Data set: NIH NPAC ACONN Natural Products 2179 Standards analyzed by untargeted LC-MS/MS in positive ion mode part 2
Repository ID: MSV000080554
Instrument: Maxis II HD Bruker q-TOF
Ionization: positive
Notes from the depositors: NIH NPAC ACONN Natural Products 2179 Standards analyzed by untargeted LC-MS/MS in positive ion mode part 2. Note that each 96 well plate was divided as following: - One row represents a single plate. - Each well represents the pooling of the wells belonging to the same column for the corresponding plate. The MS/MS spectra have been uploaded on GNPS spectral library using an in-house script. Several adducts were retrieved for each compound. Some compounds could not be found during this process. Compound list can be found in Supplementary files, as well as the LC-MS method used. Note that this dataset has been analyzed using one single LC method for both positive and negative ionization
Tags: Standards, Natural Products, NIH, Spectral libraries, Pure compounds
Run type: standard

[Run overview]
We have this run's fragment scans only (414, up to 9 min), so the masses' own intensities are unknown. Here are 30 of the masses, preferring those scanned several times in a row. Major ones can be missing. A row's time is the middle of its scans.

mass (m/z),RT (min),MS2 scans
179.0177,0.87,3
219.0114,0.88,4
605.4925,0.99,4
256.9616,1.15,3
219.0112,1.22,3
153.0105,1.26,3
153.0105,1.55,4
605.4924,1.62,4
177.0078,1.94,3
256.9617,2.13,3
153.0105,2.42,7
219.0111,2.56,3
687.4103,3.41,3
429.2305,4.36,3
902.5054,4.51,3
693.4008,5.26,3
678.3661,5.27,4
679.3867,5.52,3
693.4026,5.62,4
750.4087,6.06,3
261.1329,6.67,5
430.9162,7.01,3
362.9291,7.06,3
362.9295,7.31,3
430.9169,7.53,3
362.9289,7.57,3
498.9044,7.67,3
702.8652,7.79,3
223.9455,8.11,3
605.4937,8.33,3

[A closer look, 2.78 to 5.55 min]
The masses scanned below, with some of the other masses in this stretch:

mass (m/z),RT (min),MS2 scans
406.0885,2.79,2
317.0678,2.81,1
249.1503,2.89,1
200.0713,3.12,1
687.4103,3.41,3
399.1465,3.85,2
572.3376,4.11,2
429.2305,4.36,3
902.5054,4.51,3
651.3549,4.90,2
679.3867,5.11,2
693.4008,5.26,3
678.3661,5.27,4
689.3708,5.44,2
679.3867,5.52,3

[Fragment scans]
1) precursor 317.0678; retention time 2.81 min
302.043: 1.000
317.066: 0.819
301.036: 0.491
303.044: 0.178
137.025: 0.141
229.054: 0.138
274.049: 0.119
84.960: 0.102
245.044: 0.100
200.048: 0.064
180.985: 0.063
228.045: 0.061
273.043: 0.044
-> Composition C16H13O7+; not identified further. Class: Flavonoids.

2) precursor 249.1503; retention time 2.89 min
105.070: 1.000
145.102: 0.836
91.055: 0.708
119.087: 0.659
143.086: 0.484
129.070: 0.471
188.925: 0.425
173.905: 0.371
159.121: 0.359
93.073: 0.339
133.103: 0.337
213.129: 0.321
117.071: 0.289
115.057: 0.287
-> Composition C15H21O3+; not identified further.

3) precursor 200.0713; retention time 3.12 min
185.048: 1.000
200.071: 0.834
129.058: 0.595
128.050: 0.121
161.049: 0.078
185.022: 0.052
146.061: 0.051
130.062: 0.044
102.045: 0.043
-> Likely formula C12H9NO2 ([M+H]+, ion C12H10NO2+).
Structure candidates for C12H9NO2 [M+H]+, most likely first: Dictamnine, COc1c2ccccc2nc2occc12 42%; Isodictamnine, Cn1c2ccccc2c(=O)c2ccoc21 4%; not listed 54%

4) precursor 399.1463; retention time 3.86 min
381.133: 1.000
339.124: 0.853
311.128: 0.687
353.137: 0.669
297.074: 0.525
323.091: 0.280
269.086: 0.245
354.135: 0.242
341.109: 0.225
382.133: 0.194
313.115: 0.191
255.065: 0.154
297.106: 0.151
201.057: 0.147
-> Likely formula C22H22O7 ([M+H]+, ion C22H23O7+).

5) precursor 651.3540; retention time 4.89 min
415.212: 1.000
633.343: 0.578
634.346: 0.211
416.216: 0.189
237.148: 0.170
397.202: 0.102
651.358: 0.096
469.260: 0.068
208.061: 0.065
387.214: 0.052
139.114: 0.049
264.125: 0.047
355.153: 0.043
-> Likely formula C38H50O9 ([M+H]+, ion C38H51O9+). Class: Benzopyrans.
Structure candidates for C38H50O9 [M+H]+, most likely first: CC(C)C(=O)c1c(O)c(C(C2=C(O)C(C)(C)C(=O)C(C)(C)C2=O)C(C)C)c(O)c2c1OC1=C(C(=O)C(C)(C)C(=O)C1(C)C)C2C(C)C 46%; CC(C)C(=O)c1c(O)c2c(c3c1OC1(O)C(C(=O)C(C)(C)C(=O)C1(C)C)C3C(C)C)OC1=C(C(=O)C(C)(C)C(=O)C1(C)C)C2C(C)C 4%; not listed 50%

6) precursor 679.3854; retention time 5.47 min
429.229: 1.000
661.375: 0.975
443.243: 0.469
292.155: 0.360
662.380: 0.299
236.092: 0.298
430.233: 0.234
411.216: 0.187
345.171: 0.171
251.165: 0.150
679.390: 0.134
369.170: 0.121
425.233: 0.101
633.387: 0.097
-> Likely formula C40H54O9 ([M+H]+, ion C40H55O9+).

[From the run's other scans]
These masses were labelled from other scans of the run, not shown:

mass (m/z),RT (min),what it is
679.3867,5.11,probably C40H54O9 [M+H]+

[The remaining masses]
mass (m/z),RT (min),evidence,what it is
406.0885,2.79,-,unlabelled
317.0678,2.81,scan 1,C16H13O7+
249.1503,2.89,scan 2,C15H21O3+
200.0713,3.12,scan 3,probably C12H9NO2 [M+H]+
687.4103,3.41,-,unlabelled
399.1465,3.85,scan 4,probably C22H22O7 [M+H]+
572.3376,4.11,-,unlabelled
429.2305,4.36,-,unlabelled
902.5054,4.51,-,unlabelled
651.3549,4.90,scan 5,probably C38H50O9 [M+H]+
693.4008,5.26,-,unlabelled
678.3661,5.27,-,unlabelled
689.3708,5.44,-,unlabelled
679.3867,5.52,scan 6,probably C40H54O9 [M+H]+